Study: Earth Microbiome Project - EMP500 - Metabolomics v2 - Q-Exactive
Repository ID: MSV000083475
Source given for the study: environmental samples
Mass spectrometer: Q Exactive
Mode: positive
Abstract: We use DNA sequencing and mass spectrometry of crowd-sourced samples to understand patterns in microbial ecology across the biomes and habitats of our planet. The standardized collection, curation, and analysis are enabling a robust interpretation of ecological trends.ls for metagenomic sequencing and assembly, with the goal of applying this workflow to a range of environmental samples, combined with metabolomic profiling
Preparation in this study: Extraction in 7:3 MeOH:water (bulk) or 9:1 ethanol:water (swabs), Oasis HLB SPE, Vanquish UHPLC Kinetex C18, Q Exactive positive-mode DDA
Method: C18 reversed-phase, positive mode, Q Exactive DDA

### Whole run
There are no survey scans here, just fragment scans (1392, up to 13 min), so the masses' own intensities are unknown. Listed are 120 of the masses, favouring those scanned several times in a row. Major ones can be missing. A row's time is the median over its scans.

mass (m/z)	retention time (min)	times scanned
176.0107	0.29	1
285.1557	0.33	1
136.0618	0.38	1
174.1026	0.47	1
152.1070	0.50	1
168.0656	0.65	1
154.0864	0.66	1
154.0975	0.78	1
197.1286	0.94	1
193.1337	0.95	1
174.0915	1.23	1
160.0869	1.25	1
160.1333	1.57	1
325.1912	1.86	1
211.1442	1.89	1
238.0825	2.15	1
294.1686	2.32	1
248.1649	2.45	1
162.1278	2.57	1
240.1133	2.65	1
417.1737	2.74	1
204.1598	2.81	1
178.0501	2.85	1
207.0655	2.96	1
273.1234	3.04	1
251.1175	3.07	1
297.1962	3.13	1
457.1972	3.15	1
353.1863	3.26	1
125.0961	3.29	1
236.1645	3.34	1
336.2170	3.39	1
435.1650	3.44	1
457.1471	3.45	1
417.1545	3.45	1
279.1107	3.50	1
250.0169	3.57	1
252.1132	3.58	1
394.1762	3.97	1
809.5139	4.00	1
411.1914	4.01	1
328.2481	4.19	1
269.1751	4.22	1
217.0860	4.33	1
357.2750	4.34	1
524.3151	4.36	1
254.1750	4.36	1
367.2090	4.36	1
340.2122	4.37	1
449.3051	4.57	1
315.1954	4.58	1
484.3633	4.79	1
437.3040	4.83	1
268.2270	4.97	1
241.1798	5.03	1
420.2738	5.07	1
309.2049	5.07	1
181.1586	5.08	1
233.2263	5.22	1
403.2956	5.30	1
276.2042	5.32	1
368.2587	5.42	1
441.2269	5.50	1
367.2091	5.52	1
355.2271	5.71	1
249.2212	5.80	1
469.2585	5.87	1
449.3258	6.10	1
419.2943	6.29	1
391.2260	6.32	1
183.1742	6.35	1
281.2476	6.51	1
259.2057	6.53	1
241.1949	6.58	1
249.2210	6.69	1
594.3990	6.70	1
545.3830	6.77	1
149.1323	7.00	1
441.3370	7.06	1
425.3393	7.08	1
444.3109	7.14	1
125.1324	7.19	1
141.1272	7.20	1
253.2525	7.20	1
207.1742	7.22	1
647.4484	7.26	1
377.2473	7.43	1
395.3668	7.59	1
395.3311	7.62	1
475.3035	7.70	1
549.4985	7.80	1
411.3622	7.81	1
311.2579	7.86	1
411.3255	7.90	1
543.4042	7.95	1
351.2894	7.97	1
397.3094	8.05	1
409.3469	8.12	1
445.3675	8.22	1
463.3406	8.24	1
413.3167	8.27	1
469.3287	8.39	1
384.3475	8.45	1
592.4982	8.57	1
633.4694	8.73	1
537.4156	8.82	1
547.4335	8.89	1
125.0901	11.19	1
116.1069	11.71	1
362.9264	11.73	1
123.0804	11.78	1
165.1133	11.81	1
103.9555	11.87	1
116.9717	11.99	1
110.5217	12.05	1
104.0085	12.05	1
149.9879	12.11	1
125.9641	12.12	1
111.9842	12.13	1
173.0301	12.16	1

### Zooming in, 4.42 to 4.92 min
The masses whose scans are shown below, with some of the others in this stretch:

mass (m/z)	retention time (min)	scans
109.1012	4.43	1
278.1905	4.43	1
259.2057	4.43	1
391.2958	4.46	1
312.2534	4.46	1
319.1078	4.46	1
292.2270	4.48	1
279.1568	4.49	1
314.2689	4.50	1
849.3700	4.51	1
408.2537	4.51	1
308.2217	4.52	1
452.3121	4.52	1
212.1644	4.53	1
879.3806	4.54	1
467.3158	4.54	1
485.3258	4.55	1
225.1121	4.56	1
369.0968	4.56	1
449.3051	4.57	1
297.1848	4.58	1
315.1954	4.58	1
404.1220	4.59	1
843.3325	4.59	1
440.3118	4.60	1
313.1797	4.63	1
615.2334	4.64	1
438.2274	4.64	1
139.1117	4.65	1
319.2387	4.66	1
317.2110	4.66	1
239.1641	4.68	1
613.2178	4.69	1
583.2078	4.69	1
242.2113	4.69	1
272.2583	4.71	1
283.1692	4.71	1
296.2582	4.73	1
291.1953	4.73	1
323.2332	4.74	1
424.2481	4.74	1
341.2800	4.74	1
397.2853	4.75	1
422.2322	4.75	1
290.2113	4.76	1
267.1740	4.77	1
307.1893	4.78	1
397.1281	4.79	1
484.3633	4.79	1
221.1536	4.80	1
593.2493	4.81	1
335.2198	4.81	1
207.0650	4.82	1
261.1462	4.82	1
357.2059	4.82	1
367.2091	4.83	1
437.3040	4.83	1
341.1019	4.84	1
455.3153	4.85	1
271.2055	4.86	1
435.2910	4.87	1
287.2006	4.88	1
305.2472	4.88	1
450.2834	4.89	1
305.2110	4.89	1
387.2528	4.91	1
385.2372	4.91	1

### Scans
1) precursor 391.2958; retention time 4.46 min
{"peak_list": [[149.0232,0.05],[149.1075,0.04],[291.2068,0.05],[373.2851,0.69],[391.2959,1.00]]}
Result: Tentative composition C23H39N2O3+. Estimated probability 0.53.
Annotated peaks:
- m/z 391.2959 C23H39N2O3+ (precursor)
- m/z 373.2851 C23H37N2O2+ (loss of H2O)
- m/z 291.2068 C17H27N2O2+
- m/z 149.1075 C9H13N2+
- m/z 149.0232 C8H5O3+

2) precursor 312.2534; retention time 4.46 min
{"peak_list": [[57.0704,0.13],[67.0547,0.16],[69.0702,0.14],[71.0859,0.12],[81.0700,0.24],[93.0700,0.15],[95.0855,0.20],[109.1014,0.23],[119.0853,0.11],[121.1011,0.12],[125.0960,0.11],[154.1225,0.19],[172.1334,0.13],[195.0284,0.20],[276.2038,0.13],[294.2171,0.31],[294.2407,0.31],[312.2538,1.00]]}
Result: Tentative composition C18H34NO3+. Estimated probability 0.85.
Annotated peaks:
- m/z 312.2538 C18H34NO3+ (precursor)
- m/z 172.1334 C9H18NO2+
- m/z 154.1225 C9H16NO+
- m/z 125.0960 C8H13O+
- m/z 119.0853 C9H11+
- m/z 109.1014 C8H13+
- m/z 95.0855 C7H11+
- m/z 93.0700 C7H9+
- m/z 81.0700 C6H9+
- m/z 71.0859 C5H11+
- m/z 69.0702 C5H9+
- m/z 67.0547 C5H7+
- m/z 57.0704 C4H9+

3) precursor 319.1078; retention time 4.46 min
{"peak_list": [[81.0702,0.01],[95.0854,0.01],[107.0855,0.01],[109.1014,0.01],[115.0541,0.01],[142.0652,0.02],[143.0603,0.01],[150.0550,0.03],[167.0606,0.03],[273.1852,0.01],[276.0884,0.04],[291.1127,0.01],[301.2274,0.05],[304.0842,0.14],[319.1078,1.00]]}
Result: Tentative composition C19H15N2O3+. Estimated probability 0.74.
Annotated peaks:
- m/z 319.1078 C19H15N2O3+ (precursor)
- m/z 304.0842 C18H12N2O3+•
- m/z 291.1127 C18H15N2O2+ (loss of CO)
- m/z 276.0884 C17H12N2O2+•
- m/z 167.0606 C11H7N2+
- m/z 150.0550 C8H8NO2+
- m/z 143.0603 C9H7N2+
- m/z 142.0652 C10H8N+
- m/z 115.0541 C9H7+

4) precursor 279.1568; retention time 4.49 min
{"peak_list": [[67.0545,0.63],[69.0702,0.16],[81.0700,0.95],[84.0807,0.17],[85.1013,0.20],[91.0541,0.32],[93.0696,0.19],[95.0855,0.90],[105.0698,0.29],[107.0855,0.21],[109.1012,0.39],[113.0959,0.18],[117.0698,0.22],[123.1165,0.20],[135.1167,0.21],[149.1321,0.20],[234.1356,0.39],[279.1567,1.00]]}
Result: Neutral losses: CH3NO to 234.1356. Small ions: 149.1321 C11H17+, 135.1167 C10H15+, 123.1165 C9H15+, 113.0959 C7H13O+, 109.1012 C8H13+, 107.0855 C8H11+, 95.0855 C7H11+, 93.0696 C7H9+, 85.1013 C6H13+, 84.0807 C5H10N+, 81.0700 C6H9+, 69.0702 C5H9+, 67.0545 C5H7+. Possible markers: 84.0807 (lysine or pipecolate immonium).

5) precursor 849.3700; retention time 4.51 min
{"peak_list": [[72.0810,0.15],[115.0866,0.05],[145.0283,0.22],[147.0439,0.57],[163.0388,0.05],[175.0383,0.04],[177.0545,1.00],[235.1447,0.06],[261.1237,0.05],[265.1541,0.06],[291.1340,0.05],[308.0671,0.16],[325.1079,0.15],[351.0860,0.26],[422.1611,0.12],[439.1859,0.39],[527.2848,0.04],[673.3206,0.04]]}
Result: Tentative composition C47H53N4O11+. Estimated probability 0.77.
Annotated peaks:
- m/z 439.1859 C24H27N2O6+
- m/z 422.1611 C27H22N2O3+•
- m/z 351.0860 C20H15O6+
- m/z 308.0671 C16H10N3O4+
- m/z 291.1340 C15H19N2O4+
- m/z 265.1541 C14H21N2O3+
- m/z 261.1237 C14H17N2O3+
- m/z 235.1447 C13H19N2O2+
- m/z 177.0545 C10H9O3+
- m/z 175.0383 C10H7O3+
- m/z 163.0388 C9H7O3+
- m/z 147.0439 C9H7O2+
- m/z 145.0283 C9H5O2+
- m/z 115.0866 C5H11N2O+
- m/z 72.0810 C4H10N+

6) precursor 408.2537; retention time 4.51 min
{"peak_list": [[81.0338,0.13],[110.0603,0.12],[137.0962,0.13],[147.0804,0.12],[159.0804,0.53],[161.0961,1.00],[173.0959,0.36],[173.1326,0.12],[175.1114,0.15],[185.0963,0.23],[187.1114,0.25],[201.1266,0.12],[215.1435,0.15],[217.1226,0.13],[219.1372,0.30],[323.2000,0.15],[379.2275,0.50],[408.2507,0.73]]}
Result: Formula candidates: C26H34NO3+, score 0.83. Assuming C26H34NO3+: assigned ions: 379.2275 C25H31O3+, 323.2000 C22H27O2+, 219.1372 C14H19O2+, 217.1226 C14H17O2+, 215.1435 C15H19O+, 201.1266 C14H17O+, 187.1114 C13H15O+, 185.0963 C13H13O+, 175.1114 C12H15O+, 173.1326 C13H17+, 173.0959 C12H13O+, 161.0961 C11H13O+, 159.0804 C11H11O+, 147.0804 C10H11O+, 137.0962 C9H13O+, 110.0603 C6H8NO+, 81.0338 C5H5O+.

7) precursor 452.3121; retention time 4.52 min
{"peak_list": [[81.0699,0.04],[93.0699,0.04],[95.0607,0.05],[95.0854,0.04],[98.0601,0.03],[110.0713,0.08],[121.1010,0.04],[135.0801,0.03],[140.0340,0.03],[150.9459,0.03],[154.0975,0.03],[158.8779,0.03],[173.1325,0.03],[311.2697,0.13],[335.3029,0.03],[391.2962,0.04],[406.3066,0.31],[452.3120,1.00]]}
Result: Tentative composition C24H42N3O5+. Estimated probability 0.55.
Annotated peaks:
- m/z 452.3120 C24H42N3O5+ (precursor)
- m/z 406.3066 C23H40N3O3+ (loss of CH2O2)
- m/z 391.2962 C23H39N2O3+ (loss of CH3NO2)
- m/z 311.2697 C18H35N2O2+
- m/z 173.1325 C13H17+
- m/z 154.0975 C7H12N3O+
- m/z 140.0340 C6H6NO3+
- m/z 135.0801 C9H11O+
- m/z 110.0713 C5H8N3+
- m/z 98.0601 C5H8NO+
- m/z 95.0854 C7H11+
- m/z 95.0607 C5H7N2+
- m/z 93.0699 C7H9+
- m/z 81.0699 C6H9+

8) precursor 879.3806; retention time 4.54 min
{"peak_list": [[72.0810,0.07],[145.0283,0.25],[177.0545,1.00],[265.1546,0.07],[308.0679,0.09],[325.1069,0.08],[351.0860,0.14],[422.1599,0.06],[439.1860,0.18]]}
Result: Tentative composition C48H55N4O12+. Estimated probability 0.89.
Annotated peaks:
- m/z 439.1860 C24H27N2O6+
- m/z 422.1599 C24H24NO6+
- m/z 351.0860 C20H15O6+
- m/z 325.1069 C19H17O5+
- m/z 265.1546 C14H21N2O3+
- m/z 177.0545 C10H9O3+
- m/z 145.0283 C9H5O2+
- m/z 72.0810 C4H10N+

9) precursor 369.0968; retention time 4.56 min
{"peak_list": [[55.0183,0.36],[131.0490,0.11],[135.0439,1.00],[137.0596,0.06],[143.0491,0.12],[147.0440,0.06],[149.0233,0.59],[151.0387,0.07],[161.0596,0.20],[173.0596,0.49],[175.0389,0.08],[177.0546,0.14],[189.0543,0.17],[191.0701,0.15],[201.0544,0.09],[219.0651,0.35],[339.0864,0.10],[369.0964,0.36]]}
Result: Composition C20H17O7+; not identified further. Estimated probability 1.00. Likely class: Furanoid lignans.
Annotated peaks:
- m/z 369.0964 C20H17O7+ (precursor)
- m/z 339.0864 C19H15O6+ (loss of CH2O)
- m/z 219.0651 C12H11O4+
- m/z 201.0544 C12H9O3+
- m/z 191.0701 C11H11O3+
- m/z 189.0543 C11H9O3+
- m/z 177.0546 C10H9O3+
- m/z 175.0389 C10H7O3+
- m/z 173.0596 C11H9O2+
- m/z 161.0596 C10H9O2+
- m/z 151.0387 C8H7O3+
- m/z 149.0233 C8H5O3+
- m/z 147.0440 C9H7O2+
- m/z 143.0491 C10H7O+
- m/z 137.0596 C8H9O2+
- m/z 135.0439 C8H7O2+
- m/z 131.0490 C9H7O+
- m/z 55.0183 C3H3O+

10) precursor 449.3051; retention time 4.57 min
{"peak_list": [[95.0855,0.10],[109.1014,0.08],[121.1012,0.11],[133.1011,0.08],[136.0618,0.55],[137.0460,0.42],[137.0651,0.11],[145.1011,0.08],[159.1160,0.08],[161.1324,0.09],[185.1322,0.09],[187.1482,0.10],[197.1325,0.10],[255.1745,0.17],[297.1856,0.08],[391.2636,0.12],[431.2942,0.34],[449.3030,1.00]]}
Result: Composition C30H41O3+; not identified further. This scan alone may not settle the call. Estimated probability 0.90.
Annotated peaks:
- m/z 449.3030 C30H41O3+ (precursor)
- m/z 431.2942 C30H39O2+ (loss of H2O)
- m/z 391.2636 C27H35O2+ (loss of C3H6O)
- m/z 297.1856 C20H25O2+
- m/z 255.1745 C18H23O+
- m/z 197.1325 C15H17+
- m/z 187.1482 C14H19+
- m/z 185.1322 C14H17+
- m/z 161.1324 C12H17+
- m/z 159.1160 C12H15+
- m/z 145.1011 C11H13+
- m/z 133.1011 C10H13+
- m/z 109.1014 C8H13+
- m/z 95.0855 C7H11+

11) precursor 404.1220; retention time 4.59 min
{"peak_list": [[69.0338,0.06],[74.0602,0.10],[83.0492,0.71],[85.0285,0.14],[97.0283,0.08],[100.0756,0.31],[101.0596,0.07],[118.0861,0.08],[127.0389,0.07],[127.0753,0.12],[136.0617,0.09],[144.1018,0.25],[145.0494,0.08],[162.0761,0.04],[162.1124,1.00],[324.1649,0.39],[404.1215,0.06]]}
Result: Formula candidates: C13H26NO11S+, score 0.23. Neutral losses: SO3 to 324.1649. Small ions: 162.1124 C7H16NO3+, 145.0494 C6H9O4+, 144.1018 C7H14NO2+, 136.0617 C5H6N5+, 127.0753 C7H11O2+, 127.0389 C6H7O3+, 118.0861 C5H12NO2+, 101.0596 C5H9O2+, 100.0756 C5H10NO+, 97.0283 C5H5O2+, 85.0285 C4H5O2+, 83.0492 C5H7O+, 74.0602 C3H8NO+, 69.0338 C4H5O+.

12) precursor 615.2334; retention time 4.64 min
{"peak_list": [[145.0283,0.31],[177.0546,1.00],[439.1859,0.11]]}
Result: Tentative composition C34H35N2O9+. Estimated probability 0.78.
Annotated peaks:
- m/z 439.1859 C24H27N2O6+
- m/z 177.0546 C10H9O3+
- m/z 145.0283 C9H5O2+

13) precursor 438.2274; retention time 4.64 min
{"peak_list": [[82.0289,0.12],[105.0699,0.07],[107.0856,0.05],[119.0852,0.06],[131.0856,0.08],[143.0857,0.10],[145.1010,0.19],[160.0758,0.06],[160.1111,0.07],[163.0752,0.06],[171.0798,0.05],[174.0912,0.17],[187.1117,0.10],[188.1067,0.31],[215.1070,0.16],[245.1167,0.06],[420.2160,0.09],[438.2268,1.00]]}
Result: Composition C26H32NO5+; not identified further. Estimated probability 0.98.
Annotated peaks:
- m/z 438.2268 C26H32NO5+ (precursor)
- m/z 420.2160 C26H30NO4+ (loss of H2O)
- m/z 245.1167 C15H17O3+
- m/z 215.1070 C14H15O2+
- m/z 188.1067 C12H14NO+
- m/z 187.1117 C13H15O+
- m/z 174.0912 C11H12NO+
- m/z 171.0798 C12H11O+
- m/z 163.0752 C10H11O2+
- m/z 160.1111 C11H14N+
- m/z 160.0758 C10H10NO+
- m/z 145.1010 C11H13+
- m/z 143.0857 C11H11+
- m/z 131.0856 C10H11+
- m/z 119.0852 C9H11+
- m/z 107.0856 C8H11+
- m/z 105.0699 C8H9+
- m/z 82.0289 C4H4NO+

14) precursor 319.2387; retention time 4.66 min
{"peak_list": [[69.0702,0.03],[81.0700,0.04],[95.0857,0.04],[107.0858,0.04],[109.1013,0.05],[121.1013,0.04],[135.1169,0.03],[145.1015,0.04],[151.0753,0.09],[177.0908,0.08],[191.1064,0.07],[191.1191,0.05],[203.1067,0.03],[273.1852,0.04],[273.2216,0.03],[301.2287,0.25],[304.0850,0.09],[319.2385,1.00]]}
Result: Neutral losses: H2O to 301.2287. Small ions: 151.0753 C9H11O2+, 145.1015 C11H13+, 135.1169 C10H15+, 109.1013 C8H13+, 107.0858 C8H11+, 95.0857 C7H11+, 81.0700 C6H9+, 69.0702 C5H9+.

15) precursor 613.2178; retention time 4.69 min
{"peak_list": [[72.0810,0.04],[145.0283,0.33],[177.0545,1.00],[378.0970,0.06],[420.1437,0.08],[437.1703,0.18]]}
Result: Tentative composition C34H33N2O9+. Estimated probability 0.63.
Annotated peaks:
- m/z 437.1703 C24H25N2O6+
- m/z 420.1437 C24H22NO6+
- m/z 378.0970 C21H16NO6+
- m/z 177.0545 C10H9O3+
- m/z 145.0283 C9H5O2+
- m/z 72.0810 C4H10N+

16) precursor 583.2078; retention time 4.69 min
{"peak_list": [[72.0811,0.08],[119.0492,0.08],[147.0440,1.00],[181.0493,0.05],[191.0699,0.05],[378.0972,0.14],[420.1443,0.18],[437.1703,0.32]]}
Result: Tentative composition C33H31N2O8+. Estimated probability 0.51.
Annotated peaks:
- m/z 437.1703 C24H25N2O6+
- m/z 420.1443 C24H22NO6+
- m/z 378.0972 C21H16NO6+
- m/z 191.0699 C11H11O3+
- m/z 181.0493 C9H9O4+
- m/z 147.0440 C9H7O2+
- m/z 119.0492 C8H7O+
- m/z 72.0811 C4H10N+

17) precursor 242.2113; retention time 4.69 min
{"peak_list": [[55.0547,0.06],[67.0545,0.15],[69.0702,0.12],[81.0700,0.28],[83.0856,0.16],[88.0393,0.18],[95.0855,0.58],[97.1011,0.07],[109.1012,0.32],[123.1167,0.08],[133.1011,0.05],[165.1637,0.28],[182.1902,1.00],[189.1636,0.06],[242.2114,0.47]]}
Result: Composition C14H28NO2+; not identified further. Estimated probability 1.00.
Annotated peaks:
- m/z 242.2114 C14H28NO2+ (precursor)
- m/z 189.1636 C14H21+ (loss of 2 H2O + NH3)
- m/z 182.1902 C12H24N+ (loss of C2H4O2)
- m/z 165.1637 C12H21+ (loss of C2H7NO2)
- m/z 133.1011 C10H13+
- m/z 123.1167 C9H15+
- m/z 109.1012 C8H13+
- m/z 97.1011 C7H13+
- m/z 95.0855 C7H11+
- m/z 88.0393 C3H6NO2+
- m/z 83.0856 C6H11+
- m/z 81.0700 C6H9+
- m/z 69.0702 C5H9+
- m/z 67.0545 C5H7+
- m/z 55.0547 C4H7+

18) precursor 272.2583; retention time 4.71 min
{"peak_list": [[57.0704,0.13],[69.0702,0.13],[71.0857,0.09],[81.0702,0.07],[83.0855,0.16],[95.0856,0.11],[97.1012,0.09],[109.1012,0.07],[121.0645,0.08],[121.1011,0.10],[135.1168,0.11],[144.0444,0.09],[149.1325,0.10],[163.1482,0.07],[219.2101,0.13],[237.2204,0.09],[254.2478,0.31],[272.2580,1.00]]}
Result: C16H34NO2+; most likely C16H33NO2 as [M+H]+. No structure assigned. Estimated probability 0.82. Likely class: Fatty Acyls.
Annotated peaks:
- m/z 272.2580 C16H34NO2+ (precursor)
- m/z 254.2478 C16H32NO+ (loss of H2O)
- m/z 237.2204 C16H29O+ (loss of H2O + NH3)
- m/z 219.2101 C16H27+ (loss of 2 H2O + NH3)
- m/z 149.1325 C11H17+
- m/z 135.1168 C10H15+
- m/z 109.1012 C8H13+
- m/z 97.1012 C7H13+
- m/z 95.0856 C7H11+
- m/z 83.0855 C6H11+
- m/z 81.0702 C6H9+
- m/z 71.0857 C5H11+
- m/z 69.0702 C5H9+
- m/z 57.0704 C4H9+
Ranked candidates for C16H33NO2 [M+H]+:
- 16-aminohexadecanoic acid, NCCCCCCCCCCCCCCCC(=O)O (0.07)
- 9-aminohexadecanoic acid, CCCCCCCC(N)CCCCCCCC(=O)O (0.04)
- not listed (0.89)

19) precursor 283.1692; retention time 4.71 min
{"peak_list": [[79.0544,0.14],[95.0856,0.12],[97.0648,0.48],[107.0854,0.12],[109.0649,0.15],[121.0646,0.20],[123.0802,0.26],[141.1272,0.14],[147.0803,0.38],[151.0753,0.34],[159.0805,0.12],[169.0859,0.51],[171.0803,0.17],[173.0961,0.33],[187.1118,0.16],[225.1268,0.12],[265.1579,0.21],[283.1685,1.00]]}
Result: Composition C19H23O2+; not identified further. Estimated probability 1.00.
Annotated peaks:
- m/z 283.1685 C19H23O2+ (precursor)
- m/z 265.1579 C19H21O+ (loss of H2O)
- m/z 225.1268 C16H17O+ (loss of C3H6O)
- m/z 187.1118 C13H15O+ (loss of C6H8O)
- m/z 173.0961 C12H13O+
- m/z 171.0803 C12H11O+
- m/z 159.0805 C11H11O+
- m/z 151.0753 C9H11O2+
- m/z 147.0803 C10H11O+
- m/z 141.1272 C9H17O+
- m/z 123.0802 C8H11O+
- m/z 121.0646 C8H9O+
- m/z 109.0649 C7H9O+
- m/z 107.0854 C8H11+
- m/z 97.0648 C6H9O+
- m/z 95.0856 C7H11+
- m/z 79.0544 C6H7+

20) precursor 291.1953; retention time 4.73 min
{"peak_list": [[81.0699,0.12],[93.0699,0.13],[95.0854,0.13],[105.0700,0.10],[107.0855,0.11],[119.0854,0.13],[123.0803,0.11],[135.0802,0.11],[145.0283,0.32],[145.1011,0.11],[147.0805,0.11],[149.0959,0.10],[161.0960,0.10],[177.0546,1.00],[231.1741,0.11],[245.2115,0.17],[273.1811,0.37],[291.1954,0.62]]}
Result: Composition C18H27O3+; not identified further. Estimated probability 1.00.
Annotated peaks:
- m/z 291.1954 C18H27O3+ (precursor)
- m/z 231.1741 C16H23O+ (loss of C2H4O2)
- m/z 177.0546 C10H9O3+
- m/z 161.0960 C11H13O+
- m/z 149.0959 C10H13O+
- m/z 147.0805 C10H11O+
- m/z 145.1011 C11H13+
- m/z 145.0283 C9H5O2+
- m/z 135.0802 C9H11O+
- m/z 123.0803 C8H11O+
- m/z 119.0854 C9H11+
- m/z 107.0855 C8H11+
- m/z 105.0700 C8H9+
- m/z 95.0854 C7H11+
- m/z 93.0699 C7H9+
- m/z 81.0699 C6H9+

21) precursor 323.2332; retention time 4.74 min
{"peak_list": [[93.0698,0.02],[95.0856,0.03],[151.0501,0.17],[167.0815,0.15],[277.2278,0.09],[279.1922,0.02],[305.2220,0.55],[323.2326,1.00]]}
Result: Composition C18H31N2O3+; not identified further. Estimated probability 0.94.
Annotated peaks:
- m/z 323.2326 C18H31N2O3+ (precursor)
- m/z 305.2220 C18H29N2O2+ (loss of H2O)
- m/z 277.2278 C17H29N2O+ (loss of CH2O2)
- m/z 167.0815 C8H11N2O2+
- m/z 151.0501 C7H7N2O2+
- m/z 95.0856 C7H11+
- m/z 93.0698 C7H9+

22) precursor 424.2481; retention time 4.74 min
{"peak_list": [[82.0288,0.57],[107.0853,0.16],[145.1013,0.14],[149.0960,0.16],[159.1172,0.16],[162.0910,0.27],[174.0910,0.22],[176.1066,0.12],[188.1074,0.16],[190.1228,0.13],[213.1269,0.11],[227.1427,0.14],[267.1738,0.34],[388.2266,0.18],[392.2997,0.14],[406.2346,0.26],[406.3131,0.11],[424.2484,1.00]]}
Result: Tentative composition C26H34NO4+. Estimated probability 0.80.
Annotated peaks:
- m/z 424.2484 C26H34NO4+ (precursor)
- m/z 388.2266 C26H30NO2+ (loss of 2 H2O)
- m/z 267.1738 C19H23O+
- m/z 227.1427 C16H19O+
- m/z 213.1269 C15H17O+
- m/z 190.1228 C12H16NO+
- m/z 188.1074 C12H14NO+
- m/z 176.1066 C11H14NO+
- m/z 174.0910 C11H12NO+
- m/z 162.0910 C10H12NO+
- m/z 159.1172 C12H15+
- m/z 149.0960 C10H13O+
- m/z 145.1013 C11H13+
- m/z 107.0853 C8H11+
- m/z 82.0288 C4H4NO+

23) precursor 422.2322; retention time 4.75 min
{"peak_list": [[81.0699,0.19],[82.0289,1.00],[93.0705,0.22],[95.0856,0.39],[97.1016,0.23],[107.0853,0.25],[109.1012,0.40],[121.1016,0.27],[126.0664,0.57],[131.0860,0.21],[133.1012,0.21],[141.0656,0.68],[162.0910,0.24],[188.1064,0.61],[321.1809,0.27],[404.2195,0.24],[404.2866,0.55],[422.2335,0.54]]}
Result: Formula candidates: C18H36N3O6S+, score 0.08. Small ions: 141.0656 C6H9N2O2+, 133.1012 C10H13+, 131.0860 C10H11+, 126.0664 C5H8N3O+, 109.1012 C8H13+, 107.0853 C8H11+, 97.1016 C7H13+, 95.0856 C7H11+, 82.0289 C4H4NO+, 81.0699 C6H9+.

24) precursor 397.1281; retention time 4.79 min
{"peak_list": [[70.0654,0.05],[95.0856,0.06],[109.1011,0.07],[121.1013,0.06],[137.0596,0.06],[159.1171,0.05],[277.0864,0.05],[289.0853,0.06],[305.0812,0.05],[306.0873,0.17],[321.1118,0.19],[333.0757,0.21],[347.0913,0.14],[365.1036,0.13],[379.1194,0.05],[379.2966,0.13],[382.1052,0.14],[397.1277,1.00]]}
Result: Small ions: 159.1171 C12H15+, 137.0596 C8H9O2+, 109.1011 C8H13+, 95.0856 C7H11+, 70.0654 C4H8N+. Possible markers: 70.0654 (proline immonium).

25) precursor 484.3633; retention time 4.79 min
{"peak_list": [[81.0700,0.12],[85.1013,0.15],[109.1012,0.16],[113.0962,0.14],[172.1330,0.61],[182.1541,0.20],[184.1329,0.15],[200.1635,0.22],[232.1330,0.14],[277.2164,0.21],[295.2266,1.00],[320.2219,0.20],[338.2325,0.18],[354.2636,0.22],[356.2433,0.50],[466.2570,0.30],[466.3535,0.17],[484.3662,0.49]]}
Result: Tentative composition C27H50NO6+. Estimated probability 0.88. Likely class: Steroids and steroid derivatives. This scan alone may not settle the call.
Annotated peaks:
- m/z 484.3662 C27H50NO6+ (precursor)
- m/z 466.3535 C27H48NO5+ (loss of H2O)
- m/z 356.2433 C19H34NO5+
- m/z 354.2636 C20H36NO4+
- m/z 338.2325 C19H32NO4+
- m/z 295.2266 C18H31O3+
- m/z 277.2164 C18H29O2+
- m/z 232.1330 C14H18NO2+
- m/z 200.1635 C11H22NO2+
- m/z 184.1329 C10H18NO2+
- m/z 182.1541 C11H20NO+
- m/z 172.1330 C9H18NO2+
- m/z 113.0962 C7H13O+
- m/z 109.1012 C8H13+
- m/z 85.1013 C6H13+
- m/z 81.0700 C6H9+

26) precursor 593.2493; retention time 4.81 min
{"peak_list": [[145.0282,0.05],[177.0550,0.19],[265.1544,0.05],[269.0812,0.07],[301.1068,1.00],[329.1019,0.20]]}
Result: C32H37N2O9+; most likely C32H36N2O9 as [M+H]+. No structure assigned. Estimated probability 0.96. Likely class: Stilbenes.
Annotated peaks:
- m/z 329.1019 C18H17O6+
- m/z 301.1068 C17H17O5+
- m/z 269.0812 C16H13O4+
- m/z 265.1544 C14H21N2O3+
- m/z 177.0550 C10H9O3+
- m/z 145.0282 C9H5O2+
Ranked candidates for C32H36N2O9 [M+H]+:
- COc1cc(C=CC(=O)NCCCCNC(=O)C(=Cc2ccc(O)c(OC)c2)c2cc(OC)c(O)c(OC)c2)ccc1O (in silico) (0.20)
- not listed (0.80)

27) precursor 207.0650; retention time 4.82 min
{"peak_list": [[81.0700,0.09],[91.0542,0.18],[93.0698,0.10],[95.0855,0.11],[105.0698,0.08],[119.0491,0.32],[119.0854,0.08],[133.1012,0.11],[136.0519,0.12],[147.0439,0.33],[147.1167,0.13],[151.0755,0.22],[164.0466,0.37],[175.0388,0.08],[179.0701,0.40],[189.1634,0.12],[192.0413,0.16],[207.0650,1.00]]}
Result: Composition C11H11O4+; not identified further. Estimated probability 1.00.
Annotated peaks:
- m/z 207.0650 C11H11O4+ (precursor)
- m/z 192.0413 C10H8O4+•
- m/z 179.0701 C10H11O3+ (loss of CO)
- m/z 175.0388 C10H7O3+ (loss of CH4O)
- m/z 164.0466 C9H8O3+•
- m/z 151.0755 C9H11O2+ (loss of C2O2)
- m/z 147.0439 C9H7O2+ (loss of C2H4O2)
- m/z 136.0519 C8H8O2+•
- m/z 119.0854 C9H11+ (loss of C2O4)
- m/z 119.0491 C8H7O+ (loss of C3H4O3)
- m/z 105.0698 C8H9+
- m/z 93.0698 C7H9+
- m/z 91.0542 C7H7+

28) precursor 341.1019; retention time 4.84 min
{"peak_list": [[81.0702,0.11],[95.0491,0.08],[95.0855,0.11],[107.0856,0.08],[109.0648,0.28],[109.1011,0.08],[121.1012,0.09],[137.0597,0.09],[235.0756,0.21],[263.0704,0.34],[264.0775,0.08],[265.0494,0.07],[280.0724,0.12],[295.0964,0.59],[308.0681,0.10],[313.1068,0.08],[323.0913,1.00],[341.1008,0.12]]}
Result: C19H17O6+; most likely C19H16O6 as [M+H]+. No structure assigned. Estimated probability 0.83.
Annotated peaks:
- m/z 341.1008 C19H17O6+ (precursor)
- m/z 323.0913 C19H15O5+ (loss of H2O)
- m/z 313.1068 C18H17O5+ (loss of CO)
- m/z 308.0681 C18H12O5+•
- m/z 295.0964 C18H15O4+ (loss of CH2O2)
- m/z 280.0724 C17H12O4+•
- m/z 265.0494 C16H9O4+ (loss of C3H8O2)
- m/z 263.0704 C17H11O3+ (loss of C2H6O3)
- m/z 235.0756 C16H11O2+
- m/z 137.0597 C8H9O2+
- m/z 109.0648 C7H9O+
- m/z 107.0856 C8H11+
- m/z 95.0855 C7H11+
- m/z 95.0491 C6H7O+
- m/z 81.0702 C6H9+
Ranked candidates for C19H16O6 [M+H]+:
- COc1cc(-c2c(O)c(C=O)cc3ccc(O)c(OC)c23)ccc1O (0.07)
- COc1cc(-c2cc3cc(C=CC(=O)O)cc(OC)c3o2)ccc1O (0.05)
- COc1ccc(-c2cc3cc(C=CC(=O)O)cc(OC)c3o2)cc1O (0.03)
- not listed (0.85)

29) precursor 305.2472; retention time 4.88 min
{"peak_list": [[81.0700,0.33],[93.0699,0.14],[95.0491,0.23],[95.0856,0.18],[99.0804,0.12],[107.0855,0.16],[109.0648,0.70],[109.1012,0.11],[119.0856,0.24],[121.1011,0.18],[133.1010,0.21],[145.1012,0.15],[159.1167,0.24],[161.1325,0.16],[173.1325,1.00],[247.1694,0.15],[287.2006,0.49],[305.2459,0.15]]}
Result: C20H33O2+; most likely C20H32O2 as [M+H]+. No structure assigned. Estimated probability 0.85.
Annotated peaks:
- m/z 305.2459 C20H33O2+ (precursor)
- m/z 247.1694 C16H23O2+ (loss of C4H10)
- m/z 173.1325 C13H17+
- m/z 161.1325 C12H17+
- m/z 159.1167 C12H15+
- m/z 145.1012 C11H13+
- m/z 133.1010 C10H13+
- m/z 119.0856 C9H11+
- m/z 109.1012 C8H13+
- m/z 109.0648 C7H9O+
- m/z 107.0855 C8H11+
- m/z 99.0804 C6H11O+
- m/z 95.0856 C7H11+
- m/z 95.0491 C6H7O+
- m/z 93.0699 C7H9+
- m/z 81.0700 C6H9+
Ranked candidates for C20H32O2 [M+H]+:
- Drostanolone, CC1CC2(C)C(CCC3C4CCC(O)C4(C)CCC32)CC1=O (0.15)
- not listed (0.85)

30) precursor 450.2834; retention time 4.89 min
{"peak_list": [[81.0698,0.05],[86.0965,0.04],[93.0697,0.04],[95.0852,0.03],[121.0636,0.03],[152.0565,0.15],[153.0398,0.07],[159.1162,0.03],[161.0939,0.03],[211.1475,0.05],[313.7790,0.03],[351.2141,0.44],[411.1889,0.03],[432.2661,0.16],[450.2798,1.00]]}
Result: Small ions: 95.0852 C7H11+, 93.0697 C7H9+, 86.0965 C5H12N+, 81.0698 C6H9+.

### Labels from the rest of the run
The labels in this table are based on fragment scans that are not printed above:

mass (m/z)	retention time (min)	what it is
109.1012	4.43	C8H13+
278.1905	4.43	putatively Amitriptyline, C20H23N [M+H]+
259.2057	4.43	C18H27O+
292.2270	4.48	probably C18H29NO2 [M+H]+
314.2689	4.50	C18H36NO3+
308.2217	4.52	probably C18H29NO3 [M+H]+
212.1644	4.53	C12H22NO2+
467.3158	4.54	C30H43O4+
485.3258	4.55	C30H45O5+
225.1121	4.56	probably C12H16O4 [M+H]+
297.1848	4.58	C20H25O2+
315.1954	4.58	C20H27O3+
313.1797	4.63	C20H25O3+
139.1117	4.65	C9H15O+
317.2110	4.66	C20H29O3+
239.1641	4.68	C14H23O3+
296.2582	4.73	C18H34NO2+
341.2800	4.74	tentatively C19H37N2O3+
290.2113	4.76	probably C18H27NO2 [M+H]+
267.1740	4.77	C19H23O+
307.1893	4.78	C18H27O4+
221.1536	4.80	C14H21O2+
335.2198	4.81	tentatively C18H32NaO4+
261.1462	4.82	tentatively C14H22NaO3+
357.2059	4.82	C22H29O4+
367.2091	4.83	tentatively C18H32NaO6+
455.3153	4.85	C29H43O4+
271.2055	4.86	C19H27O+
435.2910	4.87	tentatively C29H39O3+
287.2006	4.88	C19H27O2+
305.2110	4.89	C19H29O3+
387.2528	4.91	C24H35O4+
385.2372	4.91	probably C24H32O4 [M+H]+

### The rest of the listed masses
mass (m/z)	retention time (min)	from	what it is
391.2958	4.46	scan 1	tentatively C23H39N2O3+
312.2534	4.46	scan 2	tentatively C18H34NO3+
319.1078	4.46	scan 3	tentatively C19H15N2O3+
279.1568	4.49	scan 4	unknown
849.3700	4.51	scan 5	tentatively C47H53N4O11+
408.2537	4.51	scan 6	unknown
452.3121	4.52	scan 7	tentatively C24H42N3O5+
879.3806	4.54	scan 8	tentatively C48H55N4O12+
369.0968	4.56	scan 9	C20H17O7+
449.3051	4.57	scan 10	probably C30H41O3+
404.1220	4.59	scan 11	unknown
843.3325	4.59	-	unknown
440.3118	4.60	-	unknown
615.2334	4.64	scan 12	tentatively C34H35N2O9+
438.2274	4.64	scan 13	C26H32NO5+
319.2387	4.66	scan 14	unknown
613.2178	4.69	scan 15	tentatively C34H33N2O9+
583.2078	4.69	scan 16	tentatively C33H31N2O8+
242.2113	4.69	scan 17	C14H28NO2+
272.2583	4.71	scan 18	probably C16H33NO2 [M+H]+
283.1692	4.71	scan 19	C19H23O2+
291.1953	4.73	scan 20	C18H27O3+
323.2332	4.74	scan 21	C18H31N2O3+
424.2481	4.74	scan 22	tentatively C26H34NO4+
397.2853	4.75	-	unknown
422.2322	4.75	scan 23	unknown
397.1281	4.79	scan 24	unknown
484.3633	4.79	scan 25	tentatively C27H50NO6+
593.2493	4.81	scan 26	probably C32H36N2O9 [M+H]+
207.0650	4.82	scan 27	C11H11O4+
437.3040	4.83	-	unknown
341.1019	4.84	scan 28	probably C19H16O6 [M+H]+
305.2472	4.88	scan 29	probably C20H32O2 [M+H]+
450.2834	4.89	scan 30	unknown